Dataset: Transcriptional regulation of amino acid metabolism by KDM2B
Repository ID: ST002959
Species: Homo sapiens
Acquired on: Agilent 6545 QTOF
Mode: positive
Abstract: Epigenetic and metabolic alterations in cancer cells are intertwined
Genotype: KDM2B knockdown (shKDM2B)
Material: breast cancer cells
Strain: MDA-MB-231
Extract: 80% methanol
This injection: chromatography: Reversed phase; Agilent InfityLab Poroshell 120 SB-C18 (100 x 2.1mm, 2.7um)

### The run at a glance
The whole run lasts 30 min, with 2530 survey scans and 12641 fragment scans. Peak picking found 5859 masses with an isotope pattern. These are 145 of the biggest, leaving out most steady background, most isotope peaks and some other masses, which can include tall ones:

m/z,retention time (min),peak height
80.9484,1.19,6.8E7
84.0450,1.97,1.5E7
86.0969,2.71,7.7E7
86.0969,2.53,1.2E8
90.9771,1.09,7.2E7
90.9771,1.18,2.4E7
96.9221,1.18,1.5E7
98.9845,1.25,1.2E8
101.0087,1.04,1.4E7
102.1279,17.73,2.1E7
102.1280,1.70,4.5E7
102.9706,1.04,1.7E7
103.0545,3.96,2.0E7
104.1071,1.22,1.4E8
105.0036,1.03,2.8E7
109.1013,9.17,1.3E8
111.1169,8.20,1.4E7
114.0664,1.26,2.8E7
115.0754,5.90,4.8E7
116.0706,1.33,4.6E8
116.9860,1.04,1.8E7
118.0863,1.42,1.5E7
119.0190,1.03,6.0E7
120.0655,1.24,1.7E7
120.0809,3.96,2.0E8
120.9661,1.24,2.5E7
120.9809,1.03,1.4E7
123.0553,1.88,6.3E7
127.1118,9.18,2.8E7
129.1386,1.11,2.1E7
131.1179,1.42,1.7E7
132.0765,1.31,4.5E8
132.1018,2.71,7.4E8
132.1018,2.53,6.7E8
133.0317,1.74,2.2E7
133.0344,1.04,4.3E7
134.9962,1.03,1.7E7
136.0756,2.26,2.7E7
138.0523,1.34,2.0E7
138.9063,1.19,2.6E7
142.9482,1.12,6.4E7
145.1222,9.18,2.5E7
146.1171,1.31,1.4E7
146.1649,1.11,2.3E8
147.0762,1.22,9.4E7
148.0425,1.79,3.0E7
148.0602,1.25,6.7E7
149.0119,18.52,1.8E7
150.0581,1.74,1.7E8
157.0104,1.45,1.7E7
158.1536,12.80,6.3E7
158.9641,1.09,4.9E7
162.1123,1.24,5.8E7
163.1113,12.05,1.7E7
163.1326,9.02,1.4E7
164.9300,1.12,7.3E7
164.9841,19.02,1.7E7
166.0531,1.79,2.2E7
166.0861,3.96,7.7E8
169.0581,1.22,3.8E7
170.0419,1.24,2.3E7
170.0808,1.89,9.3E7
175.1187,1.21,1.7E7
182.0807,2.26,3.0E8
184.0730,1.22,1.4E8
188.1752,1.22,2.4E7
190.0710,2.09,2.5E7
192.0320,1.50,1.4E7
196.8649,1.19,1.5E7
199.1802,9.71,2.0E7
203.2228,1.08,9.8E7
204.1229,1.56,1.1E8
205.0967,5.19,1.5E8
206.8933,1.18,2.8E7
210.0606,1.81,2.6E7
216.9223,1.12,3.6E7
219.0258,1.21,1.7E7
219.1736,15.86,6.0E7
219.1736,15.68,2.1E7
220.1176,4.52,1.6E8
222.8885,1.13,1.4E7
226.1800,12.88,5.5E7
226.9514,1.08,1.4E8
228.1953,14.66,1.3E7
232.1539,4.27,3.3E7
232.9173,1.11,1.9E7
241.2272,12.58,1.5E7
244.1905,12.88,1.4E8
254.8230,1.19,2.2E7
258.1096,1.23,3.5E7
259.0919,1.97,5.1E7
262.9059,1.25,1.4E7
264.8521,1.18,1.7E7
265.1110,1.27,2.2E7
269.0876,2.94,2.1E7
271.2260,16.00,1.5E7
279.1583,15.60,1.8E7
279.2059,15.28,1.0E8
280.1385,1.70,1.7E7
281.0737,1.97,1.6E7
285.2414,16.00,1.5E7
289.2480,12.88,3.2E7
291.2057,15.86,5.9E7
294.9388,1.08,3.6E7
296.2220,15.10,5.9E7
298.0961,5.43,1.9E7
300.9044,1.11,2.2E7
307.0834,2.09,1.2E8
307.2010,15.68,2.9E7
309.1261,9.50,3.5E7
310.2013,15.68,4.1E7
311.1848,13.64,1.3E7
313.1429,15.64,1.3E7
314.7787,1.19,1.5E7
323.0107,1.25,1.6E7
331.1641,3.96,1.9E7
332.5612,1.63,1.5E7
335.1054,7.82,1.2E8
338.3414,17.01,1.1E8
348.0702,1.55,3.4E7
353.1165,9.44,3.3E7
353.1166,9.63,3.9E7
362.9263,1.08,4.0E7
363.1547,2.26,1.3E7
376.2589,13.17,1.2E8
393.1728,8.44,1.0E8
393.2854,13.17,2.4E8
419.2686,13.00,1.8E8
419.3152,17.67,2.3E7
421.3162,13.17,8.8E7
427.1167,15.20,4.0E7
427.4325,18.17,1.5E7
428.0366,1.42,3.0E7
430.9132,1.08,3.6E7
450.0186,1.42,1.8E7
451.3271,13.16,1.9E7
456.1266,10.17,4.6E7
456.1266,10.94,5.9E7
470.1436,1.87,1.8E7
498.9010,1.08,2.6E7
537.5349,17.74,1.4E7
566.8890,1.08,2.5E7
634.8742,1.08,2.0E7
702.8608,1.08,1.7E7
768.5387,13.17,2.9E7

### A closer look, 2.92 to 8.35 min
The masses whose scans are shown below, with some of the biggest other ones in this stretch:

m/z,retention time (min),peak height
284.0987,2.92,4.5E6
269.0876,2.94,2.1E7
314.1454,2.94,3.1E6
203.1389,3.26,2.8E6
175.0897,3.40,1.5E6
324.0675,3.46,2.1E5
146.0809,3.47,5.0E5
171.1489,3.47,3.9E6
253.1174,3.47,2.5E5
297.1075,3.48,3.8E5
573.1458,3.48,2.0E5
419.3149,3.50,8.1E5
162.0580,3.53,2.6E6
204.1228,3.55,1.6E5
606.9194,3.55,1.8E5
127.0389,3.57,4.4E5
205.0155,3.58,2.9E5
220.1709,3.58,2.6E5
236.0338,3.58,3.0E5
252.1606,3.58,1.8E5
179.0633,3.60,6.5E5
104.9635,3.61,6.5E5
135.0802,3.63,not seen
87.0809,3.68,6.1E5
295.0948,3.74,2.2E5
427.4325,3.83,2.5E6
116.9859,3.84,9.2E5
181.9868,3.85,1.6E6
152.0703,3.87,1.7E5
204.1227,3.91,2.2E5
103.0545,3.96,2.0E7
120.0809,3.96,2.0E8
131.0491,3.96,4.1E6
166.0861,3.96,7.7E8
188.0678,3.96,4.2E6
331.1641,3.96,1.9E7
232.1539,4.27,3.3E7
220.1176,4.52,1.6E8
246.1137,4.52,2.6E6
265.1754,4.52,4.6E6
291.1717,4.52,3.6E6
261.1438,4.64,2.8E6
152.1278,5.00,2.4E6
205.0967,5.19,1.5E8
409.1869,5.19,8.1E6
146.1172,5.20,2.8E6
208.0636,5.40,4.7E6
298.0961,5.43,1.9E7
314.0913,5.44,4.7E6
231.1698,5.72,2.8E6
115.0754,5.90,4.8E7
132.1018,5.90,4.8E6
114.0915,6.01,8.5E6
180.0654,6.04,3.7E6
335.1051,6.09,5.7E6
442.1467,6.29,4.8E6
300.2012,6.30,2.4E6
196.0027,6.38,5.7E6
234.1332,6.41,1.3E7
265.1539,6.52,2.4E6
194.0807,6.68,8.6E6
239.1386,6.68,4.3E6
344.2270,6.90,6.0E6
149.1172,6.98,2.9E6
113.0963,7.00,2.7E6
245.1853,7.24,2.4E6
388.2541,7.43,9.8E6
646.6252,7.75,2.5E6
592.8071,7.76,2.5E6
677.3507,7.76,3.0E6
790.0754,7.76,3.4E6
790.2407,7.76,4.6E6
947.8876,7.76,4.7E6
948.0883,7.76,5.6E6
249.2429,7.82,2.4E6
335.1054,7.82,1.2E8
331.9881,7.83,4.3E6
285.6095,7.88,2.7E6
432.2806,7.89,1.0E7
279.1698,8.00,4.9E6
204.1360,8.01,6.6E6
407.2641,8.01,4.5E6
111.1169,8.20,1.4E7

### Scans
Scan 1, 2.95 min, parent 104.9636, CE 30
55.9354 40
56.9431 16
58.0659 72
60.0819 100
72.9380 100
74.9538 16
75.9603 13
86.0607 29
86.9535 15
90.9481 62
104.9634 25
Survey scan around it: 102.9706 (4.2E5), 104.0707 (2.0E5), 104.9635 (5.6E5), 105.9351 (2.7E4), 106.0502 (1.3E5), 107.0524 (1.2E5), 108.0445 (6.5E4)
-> Likely iron adduct ion: FeCH5O2+.

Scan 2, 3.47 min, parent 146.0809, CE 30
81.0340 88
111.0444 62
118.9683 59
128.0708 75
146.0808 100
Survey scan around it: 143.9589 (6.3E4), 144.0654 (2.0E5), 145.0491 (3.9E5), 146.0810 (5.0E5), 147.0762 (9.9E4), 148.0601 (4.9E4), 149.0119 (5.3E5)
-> Likely formula C6H11NO3 ([M+H]+, ion C6H12NO3+).
Peak assignments: 81.0340 C5H5O+; 111.0444 C6H7O2+; 128.0708 C6H10NO2+; 146.0808 C6H12NO3+ (precursor)
Structure candidates for C6H11NO3 [M+H]+, most likely first: 6-aminocyclohex-4-ene-1,2,3-triol, NC1C=CC(O)C(O)C1O (10%); adipamic acid, NC(=O)CCCCC(=O)O (6%); 3-amino-5-(hydroxymethyl)cyclopentene-1,2-diol, NC1CC(CO)C(O)=C1O (6%); none of these (78%)

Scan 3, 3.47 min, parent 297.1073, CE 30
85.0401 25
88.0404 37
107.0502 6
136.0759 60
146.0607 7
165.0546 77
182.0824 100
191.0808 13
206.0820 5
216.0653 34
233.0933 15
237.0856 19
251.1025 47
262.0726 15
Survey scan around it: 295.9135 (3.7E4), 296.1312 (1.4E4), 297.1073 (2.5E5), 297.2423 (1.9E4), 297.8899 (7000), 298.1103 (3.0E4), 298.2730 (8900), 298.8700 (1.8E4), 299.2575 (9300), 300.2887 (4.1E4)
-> [M+H]+ of C13H16N2O6; probably Aspartyltyrosine, NC(CC(=O)O)C(=O)NC(Cc1ccc(O)cc1)C(=O)O or a near isomer.
Peak assignments: 85.0401 C3H5N2O+; 88.0404 C3H6NO2+; 107.0502 C7H7O+; 136.0759 C8H10NO+; 146.0607 C9H8NO+; 165.0546 C9H9O3+; 182.0824 C9H12NO3+; 206.0820 C11H12NO3+; 233.0933 C12H13N2O3+; 262.0726 C13H12NO5+

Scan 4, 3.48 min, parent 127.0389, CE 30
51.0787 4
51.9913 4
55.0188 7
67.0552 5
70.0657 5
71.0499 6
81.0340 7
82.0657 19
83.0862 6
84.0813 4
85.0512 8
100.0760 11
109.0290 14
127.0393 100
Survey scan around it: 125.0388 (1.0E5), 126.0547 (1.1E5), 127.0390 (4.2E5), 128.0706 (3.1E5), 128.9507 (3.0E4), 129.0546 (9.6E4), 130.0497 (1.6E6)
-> Precursor loses H2O to 109.0290, CH2O2 to 81.0340. Fragments with one fitting formula: 109.0290 C6H5O2+, 81.0340 C5H5O+, 71.0499 C4H7O+. Formula: undetermined. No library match.

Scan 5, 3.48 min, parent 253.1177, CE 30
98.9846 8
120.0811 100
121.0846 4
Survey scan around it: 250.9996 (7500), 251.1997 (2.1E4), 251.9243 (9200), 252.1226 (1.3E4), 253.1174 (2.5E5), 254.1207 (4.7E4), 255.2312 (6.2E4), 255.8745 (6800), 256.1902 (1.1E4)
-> [M+H]+ of C12H16N2O4; a weak lead is H-Phe-Ser-OH, NC(Cc1ccccc1)C(=O)NC(CO)C(=O)O or something close to it. Likely class: Carboxylic acids and derivatives.
Peak assignments: 120.0811 C8H10N+

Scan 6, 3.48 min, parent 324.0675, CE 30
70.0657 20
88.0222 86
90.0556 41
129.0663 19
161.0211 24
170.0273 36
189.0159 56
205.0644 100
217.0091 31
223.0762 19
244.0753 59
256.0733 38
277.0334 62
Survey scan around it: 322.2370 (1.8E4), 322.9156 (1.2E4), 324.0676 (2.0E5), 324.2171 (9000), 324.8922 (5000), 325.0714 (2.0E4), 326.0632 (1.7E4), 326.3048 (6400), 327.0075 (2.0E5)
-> Fragments with one fitting formula: 90.0556 C3H8NO2+, 70.0657 C4H8N+. Possible markers: 70.0657 (proline immonium). Formula: undetermined. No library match.

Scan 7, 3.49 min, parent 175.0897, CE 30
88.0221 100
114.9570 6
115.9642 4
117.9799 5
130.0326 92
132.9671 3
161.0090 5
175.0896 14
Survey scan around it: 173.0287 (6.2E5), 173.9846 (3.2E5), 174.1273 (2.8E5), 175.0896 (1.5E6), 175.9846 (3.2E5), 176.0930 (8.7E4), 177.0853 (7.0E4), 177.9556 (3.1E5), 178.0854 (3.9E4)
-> Likely formula C7H14N2OS ([M+H]+, ion C7H15N2OS+).
Peak assignments: 88.0221 C3H6NS+; 130.0326 C5H8NOS+; 175.0896 C7H15N2OS+ (precursor)
Structure candidates for C7H14N2OS [M+H]+, most likely first: N,N-dimethylmorpholine-4-carbothioamide, CN(C)C(=S)N1CCOCC1 (37%); none of these (63%)

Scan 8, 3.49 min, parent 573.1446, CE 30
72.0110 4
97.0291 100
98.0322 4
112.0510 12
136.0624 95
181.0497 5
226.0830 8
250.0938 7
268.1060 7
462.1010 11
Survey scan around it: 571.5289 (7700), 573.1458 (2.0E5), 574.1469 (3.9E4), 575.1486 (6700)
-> [M+H]+ of C19H25N8O11P; a weak lead is Nc1ccn(C2OC(CO)C(O)C2OP(=O)(O)OCC2OC(n3cnc4c(N)ncnc43)C(O)C2O)c(=O)n1 or something close to it. Likely class: Pyrimidine nucleotides.
Peak assignments: 97.0291 C5H5O2+; 112.0510 C4H6N3O+; 136.0624 C5H6N5+

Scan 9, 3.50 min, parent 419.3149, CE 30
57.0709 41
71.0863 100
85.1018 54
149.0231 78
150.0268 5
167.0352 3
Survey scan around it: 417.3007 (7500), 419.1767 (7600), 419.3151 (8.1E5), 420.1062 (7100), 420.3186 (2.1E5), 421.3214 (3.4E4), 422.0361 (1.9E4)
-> Fragments with one fitting formula: 85.1018 C6H13+, 71.0863 C5H11+. Formula: undetermined. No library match.

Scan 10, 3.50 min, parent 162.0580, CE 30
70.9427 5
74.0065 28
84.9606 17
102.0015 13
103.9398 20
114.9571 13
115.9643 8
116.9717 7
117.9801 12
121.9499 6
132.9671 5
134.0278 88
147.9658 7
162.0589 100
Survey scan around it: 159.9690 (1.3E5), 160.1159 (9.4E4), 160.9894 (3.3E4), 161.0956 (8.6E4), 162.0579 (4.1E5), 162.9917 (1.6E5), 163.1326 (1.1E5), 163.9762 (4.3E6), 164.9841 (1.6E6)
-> Likely formula C6H13NO3S ([M+H-H2O]+, ion C6H12NO2S+). This ion alone may not settle the call.
Peak assignments: 74.0065 C2H4NS+; 102.0015 C3H4NOS+; 134.0278 C4H8NO2S+; 162.0589 C6H12NO2S+ (precursor)

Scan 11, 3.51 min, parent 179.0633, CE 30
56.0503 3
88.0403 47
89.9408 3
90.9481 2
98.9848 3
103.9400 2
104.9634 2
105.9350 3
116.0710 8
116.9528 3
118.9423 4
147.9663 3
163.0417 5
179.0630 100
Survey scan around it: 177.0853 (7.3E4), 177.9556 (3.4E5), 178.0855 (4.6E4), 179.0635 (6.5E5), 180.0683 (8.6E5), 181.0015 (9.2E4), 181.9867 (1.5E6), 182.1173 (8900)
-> Reads as inorganic or metal-containing ion. A better scan would help confirm this.

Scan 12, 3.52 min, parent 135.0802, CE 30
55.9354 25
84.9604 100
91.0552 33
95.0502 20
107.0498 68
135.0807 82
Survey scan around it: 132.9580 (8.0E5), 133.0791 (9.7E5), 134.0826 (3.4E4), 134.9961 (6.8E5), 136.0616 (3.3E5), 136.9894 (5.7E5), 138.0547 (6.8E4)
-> Ion formula C9H11O+; adduct and structure open.

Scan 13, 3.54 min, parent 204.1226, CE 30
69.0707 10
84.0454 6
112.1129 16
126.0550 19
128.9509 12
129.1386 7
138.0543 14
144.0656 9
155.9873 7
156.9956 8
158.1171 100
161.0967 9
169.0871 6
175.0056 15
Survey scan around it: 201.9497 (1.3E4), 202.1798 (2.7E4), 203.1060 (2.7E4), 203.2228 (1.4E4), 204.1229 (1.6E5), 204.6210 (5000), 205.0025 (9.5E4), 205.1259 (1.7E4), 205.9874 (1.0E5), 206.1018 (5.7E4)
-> Ion formula C9H18NO4+; adduct and structure open.

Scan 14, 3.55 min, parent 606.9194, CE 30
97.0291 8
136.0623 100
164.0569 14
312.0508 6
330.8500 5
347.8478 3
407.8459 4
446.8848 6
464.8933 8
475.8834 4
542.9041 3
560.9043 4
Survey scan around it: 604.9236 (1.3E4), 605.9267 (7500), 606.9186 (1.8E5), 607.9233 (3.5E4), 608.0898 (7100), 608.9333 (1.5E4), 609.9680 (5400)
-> Fragments with one fitting formula: 136.0623 C5H6N5+, 97.0291 C5H5O2+. Possible markers: 136.0623 (protonated adenine). Formula: undetermined. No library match.

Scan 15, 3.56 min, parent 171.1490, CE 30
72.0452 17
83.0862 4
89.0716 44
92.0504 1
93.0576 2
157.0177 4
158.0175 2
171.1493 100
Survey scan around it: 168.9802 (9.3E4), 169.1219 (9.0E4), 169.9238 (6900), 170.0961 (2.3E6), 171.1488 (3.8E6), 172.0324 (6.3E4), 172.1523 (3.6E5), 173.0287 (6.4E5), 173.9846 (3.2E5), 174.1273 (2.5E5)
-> Tentatively 3-Cyclohexyl-1,1-dimethylurea, CN(C)C(=O)NC1CCCCC1 (C9H18N2O, [M+H]+).
Peak assignments: 72.0452 C3H6NO+; 83.0862 C6H11+; 89.0716 C3H9N2O+; 171.1493 C9H19N2O+ (precursor)
Structure candidates for C9H18N2O [M+H]+, most likely first: 3-Cyclohexyl-1,1-dimethylurea, CN(C)C(=O)NC1CCCCC1 (65%); none of these (35%)

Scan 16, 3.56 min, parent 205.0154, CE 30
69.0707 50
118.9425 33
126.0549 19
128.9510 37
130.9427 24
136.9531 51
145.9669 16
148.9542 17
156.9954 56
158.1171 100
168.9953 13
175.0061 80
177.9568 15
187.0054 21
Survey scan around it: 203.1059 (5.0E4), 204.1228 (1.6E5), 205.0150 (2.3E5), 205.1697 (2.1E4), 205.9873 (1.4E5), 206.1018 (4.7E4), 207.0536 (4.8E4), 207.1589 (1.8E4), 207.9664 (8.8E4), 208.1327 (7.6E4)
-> Likely iron adduct ion: FeC6H13O4+.

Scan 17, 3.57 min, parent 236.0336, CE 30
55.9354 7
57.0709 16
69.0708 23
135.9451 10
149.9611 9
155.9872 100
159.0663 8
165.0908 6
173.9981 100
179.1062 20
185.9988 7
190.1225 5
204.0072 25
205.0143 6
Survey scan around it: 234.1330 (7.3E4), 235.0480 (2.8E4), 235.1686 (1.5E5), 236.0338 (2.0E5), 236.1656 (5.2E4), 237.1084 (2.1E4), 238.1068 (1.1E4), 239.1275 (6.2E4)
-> Likely iron adduct ion: FeC8H15NO2Na+.

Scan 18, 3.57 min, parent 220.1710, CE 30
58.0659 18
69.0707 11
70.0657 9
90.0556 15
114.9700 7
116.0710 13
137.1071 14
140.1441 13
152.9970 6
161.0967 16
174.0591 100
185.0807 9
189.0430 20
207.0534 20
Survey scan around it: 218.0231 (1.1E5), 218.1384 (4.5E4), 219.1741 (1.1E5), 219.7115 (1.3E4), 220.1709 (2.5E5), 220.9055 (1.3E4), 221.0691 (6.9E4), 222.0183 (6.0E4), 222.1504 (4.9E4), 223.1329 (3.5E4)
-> Fragments with one fitting formula: 140.1441 C9H18N+, 70.0657 C4H8N+, 69.0707 C5H9+, 58.0659 C3H8N+. Formula: undetermined. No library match.

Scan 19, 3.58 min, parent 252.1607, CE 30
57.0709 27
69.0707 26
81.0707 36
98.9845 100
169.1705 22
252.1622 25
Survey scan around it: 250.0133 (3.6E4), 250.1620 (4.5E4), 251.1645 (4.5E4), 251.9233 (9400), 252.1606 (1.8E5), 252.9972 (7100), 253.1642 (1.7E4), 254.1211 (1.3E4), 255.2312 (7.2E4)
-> Fragments with one fitting formula: 81.0707 C6H9+, 69.0707 C5H9+. Formula: undetermined. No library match.

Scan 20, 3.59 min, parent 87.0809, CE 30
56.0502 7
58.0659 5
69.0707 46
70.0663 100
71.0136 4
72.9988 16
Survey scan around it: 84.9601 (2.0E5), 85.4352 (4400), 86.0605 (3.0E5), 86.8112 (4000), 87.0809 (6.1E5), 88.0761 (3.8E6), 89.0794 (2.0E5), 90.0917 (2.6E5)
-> Precursor loses H2O to 69.0707. Fragments with one fitting formula: 69.0707 C5H9+, 58.0659 C3H8N+, 56.0502 C3H6N+. Formula: undetermined. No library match.

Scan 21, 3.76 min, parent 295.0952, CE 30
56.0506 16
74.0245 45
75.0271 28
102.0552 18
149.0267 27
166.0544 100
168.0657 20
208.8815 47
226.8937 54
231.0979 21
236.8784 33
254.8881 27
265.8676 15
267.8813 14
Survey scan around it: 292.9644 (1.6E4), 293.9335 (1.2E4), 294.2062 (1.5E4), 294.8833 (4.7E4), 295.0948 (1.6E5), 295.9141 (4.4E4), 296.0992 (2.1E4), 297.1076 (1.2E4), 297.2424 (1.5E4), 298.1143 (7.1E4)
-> [M+H]+ of C10H18N2O6S; a weak lead is gamma-Glutamyl-methionine sulfoxide, C[S+]([O-])CCC(NC(=O)CCC(N)C(=O)O)C(=O)O or something close to it.
Peak assignments: 56.0506 C3H6N+; 74.0245 C2H4NO2+; 75.0271 C3H7S+; 102.0552 C4H8NO2+; 149.0267 C5H9O3S+; 166.0544 C5H12NO3S+; 168.0657 C8H10NO3+; 231.0979 C9H15N2O5+
Structure candidates for C10H18N2O6S [M+H]+, most likely first: gamma-Glutamyl-methionine sulfoxide, C[S+]([O-])CCC(NC(=O)CCC(N)C(=O)O)C(=O)O (36%); none of these (64%)

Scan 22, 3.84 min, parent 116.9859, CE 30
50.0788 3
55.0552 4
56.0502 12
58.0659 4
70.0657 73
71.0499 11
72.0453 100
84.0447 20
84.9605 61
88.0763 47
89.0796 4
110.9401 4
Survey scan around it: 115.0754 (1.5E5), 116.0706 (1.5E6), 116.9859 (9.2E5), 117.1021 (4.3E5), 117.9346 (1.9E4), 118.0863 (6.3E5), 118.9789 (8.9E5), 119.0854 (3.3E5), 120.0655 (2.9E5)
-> Precursor loses CH4O to 84.9605. Formula: undetermined. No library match.

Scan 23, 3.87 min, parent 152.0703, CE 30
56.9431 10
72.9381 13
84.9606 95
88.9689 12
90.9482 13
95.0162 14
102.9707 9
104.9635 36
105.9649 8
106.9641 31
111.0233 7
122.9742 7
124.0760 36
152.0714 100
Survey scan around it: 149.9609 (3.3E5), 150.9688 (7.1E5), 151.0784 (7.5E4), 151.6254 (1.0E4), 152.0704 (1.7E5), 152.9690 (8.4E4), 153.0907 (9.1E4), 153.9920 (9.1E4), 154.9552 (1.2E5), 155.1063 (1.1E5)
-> Likely formula C8H9NO2 ([M+H]+, ion C8H10NO2+). Some main peaks are unassigned, so the spectrum may be mixed.

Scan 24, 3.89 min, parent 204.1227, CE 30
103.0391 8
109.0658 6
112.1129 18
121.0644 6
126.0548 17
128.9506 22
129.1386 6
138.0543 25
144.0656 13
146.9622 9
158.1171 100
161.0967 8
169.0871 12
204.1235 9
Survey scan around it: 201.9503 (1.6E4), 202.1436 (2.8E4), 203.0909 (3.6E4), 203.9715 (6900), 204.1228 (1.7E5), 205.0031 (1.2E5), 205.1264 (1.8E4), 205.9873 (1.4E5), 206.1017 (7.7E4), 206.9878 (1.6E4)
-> Ion formula C9H18NO4+; adduct and structure open.

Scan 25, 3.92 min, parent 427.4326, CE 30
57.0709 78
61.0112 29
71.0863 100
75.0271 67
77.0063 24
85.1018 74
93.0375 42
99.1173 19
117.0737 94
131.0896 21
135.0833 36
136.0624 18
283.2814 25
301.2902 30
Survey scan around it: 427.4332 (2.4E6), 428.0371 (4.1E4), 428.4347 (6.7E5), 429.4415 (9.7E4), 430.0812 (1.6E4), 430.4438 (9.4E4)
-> Fragments with one fitting formula: 136.0624 C5H6N5+, 99.1173 C7H15+, 85.1018 C6H13+, 71.0863 C5H11+. Possible markers: 136.0624 (protonated adenine). Formula: undetermined. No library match.

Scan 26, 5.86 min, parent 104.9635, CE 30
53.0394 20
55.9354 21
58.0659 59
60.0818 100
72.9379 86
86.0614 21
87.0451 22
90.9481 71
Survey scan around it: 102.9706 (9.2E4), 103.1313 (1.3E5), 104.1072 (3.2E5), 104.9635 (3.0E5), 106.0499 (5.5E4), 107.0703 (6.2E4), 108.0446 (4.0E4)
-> Likely iron adduct ion: FeCH5O2+.

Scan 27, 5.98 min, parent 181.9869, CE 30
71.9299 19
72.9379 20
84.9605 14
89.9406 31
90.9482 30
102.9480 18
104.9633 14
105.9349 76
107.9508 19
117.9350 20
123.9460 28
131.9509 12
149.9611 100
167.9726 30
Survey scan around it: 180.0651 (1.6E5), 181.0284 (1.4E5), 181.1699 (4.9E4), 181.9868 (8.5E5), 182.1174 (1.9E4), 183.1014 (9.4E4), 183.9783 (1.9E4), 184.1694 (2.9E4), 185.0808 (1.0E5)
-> Reads as inorganic or metal-containing ion.

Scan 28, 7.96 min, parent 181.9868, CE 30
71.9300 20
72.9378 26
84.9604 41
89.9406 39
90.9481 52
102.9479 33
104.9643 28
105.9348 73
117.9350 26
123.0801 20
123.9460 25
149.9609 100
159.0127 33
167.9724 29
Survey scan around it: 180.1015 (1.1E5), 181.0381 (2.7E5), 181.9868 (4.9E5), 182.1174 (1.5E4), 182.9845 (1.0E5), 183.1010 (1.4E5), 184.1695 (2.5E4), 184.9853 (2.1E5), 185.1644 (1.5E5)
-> Reads as inorganic or metal-containing ion.

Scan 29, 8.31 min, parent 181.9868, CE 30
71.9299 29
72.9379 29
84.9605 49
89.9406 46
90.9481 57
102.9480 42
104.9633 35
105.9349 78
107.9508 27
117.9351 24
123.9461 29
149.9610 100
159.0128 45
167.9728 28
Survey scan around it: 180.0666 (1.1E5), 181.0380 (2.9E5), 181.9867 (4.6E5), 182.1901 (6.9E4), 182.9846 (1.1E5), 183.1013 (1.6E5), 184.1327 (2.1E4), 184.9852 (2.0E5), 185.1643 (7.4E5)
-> Reads as inorganic or metal-containing ion.

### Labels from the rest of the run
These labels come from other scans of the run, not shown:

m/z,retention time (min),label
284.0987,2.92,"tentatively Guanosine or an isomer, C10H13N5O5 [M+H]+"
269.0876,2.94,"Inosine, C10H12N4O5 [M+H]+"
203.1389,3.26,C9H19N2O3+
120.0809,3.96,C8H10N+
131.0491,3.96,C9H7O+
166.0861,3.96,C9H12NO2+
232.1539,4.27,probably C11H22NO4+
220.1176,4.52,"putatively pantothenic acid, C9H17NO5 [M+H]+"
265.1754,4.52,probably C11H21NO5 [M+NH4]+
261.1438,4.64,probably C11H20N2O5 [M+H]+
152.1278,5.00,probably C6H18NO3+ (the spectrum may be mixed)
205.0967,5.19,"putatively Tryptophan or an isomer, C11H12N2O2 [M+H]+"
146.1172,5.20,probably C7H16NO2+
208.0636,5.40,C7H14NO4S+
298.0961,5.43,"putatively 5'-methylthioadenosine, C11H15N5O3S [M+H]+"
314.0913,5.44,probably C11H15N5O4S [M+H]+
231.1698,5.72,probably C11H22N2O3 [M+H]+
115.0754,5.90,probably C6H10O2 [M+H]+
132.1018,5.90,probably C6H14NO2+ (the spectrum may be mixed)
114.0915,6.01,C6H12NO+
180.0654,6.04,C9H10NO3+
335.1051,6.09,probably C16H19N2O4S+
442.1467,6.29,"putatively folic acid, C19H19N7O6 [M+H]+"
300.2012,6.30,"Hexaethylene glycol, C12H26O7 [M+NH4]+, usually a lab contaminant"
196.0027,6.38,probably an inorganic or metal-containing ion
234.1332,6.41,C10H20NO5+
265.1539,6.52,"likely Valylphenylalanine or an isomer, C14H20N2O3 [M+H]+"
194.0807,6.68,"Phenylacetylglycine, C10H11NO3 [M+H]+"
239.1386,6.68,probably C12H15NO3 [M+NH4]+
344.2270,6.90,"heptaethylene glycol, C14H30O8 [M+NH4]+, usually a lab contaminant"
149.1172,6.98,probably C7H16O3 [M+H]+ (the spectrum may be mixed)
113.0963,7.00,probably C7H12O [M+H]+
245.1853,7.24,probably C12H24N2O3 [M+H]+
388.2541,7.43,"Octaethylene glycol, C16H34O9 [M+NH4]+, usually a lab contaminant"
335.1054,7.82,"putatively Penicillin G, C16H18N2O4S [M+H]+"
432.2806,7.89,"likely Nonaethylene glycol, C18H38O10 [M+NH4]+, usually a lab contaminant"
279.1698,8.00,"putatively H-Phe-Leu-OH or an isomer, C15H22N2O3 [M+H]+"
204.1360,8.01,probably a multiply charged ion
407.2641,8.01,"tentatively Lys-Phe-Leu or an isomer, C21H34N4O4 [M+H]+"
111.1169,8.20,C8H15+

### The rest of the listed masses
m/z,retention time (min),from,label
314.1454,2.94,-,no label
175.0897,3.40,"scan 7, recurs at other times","probably C7H14N2OS [M+H]+ (perhaps background, or a peak's tail)"
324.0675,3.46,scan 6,no label
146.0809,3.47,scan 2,probably C6H11NO3 [M+H]+
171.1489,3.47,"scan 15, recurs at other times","tentatively 3-Cyclohexyl-1,1-dimethylurea, C9H18N2O [M+H]+ (perhaps background, or a peak's tail)"
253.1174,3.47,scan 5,"tentatively H-Phe-Ser-OH or an isomer, C12H16N2O4 [M+H]+"
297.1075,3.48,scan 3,"likely Aspartyltyrosine or an isomer, C13H16N2O6 [M+H]+"
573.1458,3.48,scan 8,"tentatively Nc1ccn(C2OC(CO)C(O)C2OP(=O)(O)OCC2OC(n3cnc4c(N)ncnc43)C(O)C2O)c(=O)n1 or an isomer, C19H25N8O11P [M+H]+"
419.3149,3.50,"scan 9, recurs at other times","no label (perhaps background, or a peak's tail)"
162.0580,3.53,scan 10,probably C6H13NO3S [M+H-H2O]+
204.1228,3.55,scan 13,probably C9H18NO4+
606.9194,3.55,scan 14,no label
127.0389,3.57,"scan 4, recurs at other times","no label (perhaps background, or a peak's tail)"
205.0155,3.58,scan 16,probably an iron adduct ion
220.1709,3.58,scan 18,no label
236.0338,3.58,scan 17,probably an iron adduct ion
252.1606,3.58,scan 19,no label
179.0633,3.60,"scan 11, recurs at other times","probably an inorganic or metal-containing ion (perhaps background, or a peak's tail)"
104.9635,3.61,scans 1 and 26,probably an iron adduct ion
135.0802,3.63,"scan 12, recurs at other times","probably C9H11O+ (not in the survey scan, so doubtful) (perhaps background, or a peak's tail)"
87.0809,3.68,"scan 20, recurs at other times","no label (perhaps background, or a peak's tail)"
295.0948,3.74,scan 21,"tentatively gamma-Glutamyl-methionine sulfoxide or an isomer, C10H18N2O6S [M+H]+"
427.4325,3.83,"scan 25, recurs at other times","no label (perhaps background, or a peak's tail)"
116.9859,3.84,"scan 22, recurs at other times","no label (perhaps background, or a peak's tail)"
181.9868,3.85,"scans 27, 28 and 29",probably an inorganic or metal-containing ion
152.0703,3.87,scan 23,probably C8H9NO2 [M+H]+ (the spectrum may be mixed)
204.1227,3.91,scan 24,probably C9H18NO4+
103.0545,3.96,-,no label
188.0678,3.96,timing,probably [M+Na]+ of the molecule that gives 166.0861 (C9H11NO2)
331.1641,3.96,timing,probably [2M+H]+ of the molecule that gives 166.0861 (C9H11NO2)
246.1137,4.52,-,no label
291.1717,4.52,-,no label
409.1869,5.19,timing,probably [2M+H]+ of the molecule that gives 205.0967 (putatively Tryptophan or an isomer)
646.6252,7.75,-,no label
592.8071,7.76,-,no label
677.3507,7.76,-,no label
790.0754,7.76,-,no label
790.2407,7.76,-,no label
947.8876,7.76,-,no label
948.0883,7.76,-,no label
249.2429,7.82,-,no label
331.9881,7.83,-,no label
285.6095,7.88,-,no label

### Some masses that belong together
- At 3.96 min, 3 masses probably come from one molecule, C9H11NO2: 166.0861 [M+H]+, 188.0678 [M+Na]+ and 331.1641 [2M+H]+.
- At 5.19 min, 2 masses probably come from one molecule, putatively Tryptophan or an isomer (C11H12N2O2): 205.0967 [M+H]+ and 409.1869 [2M+H]+.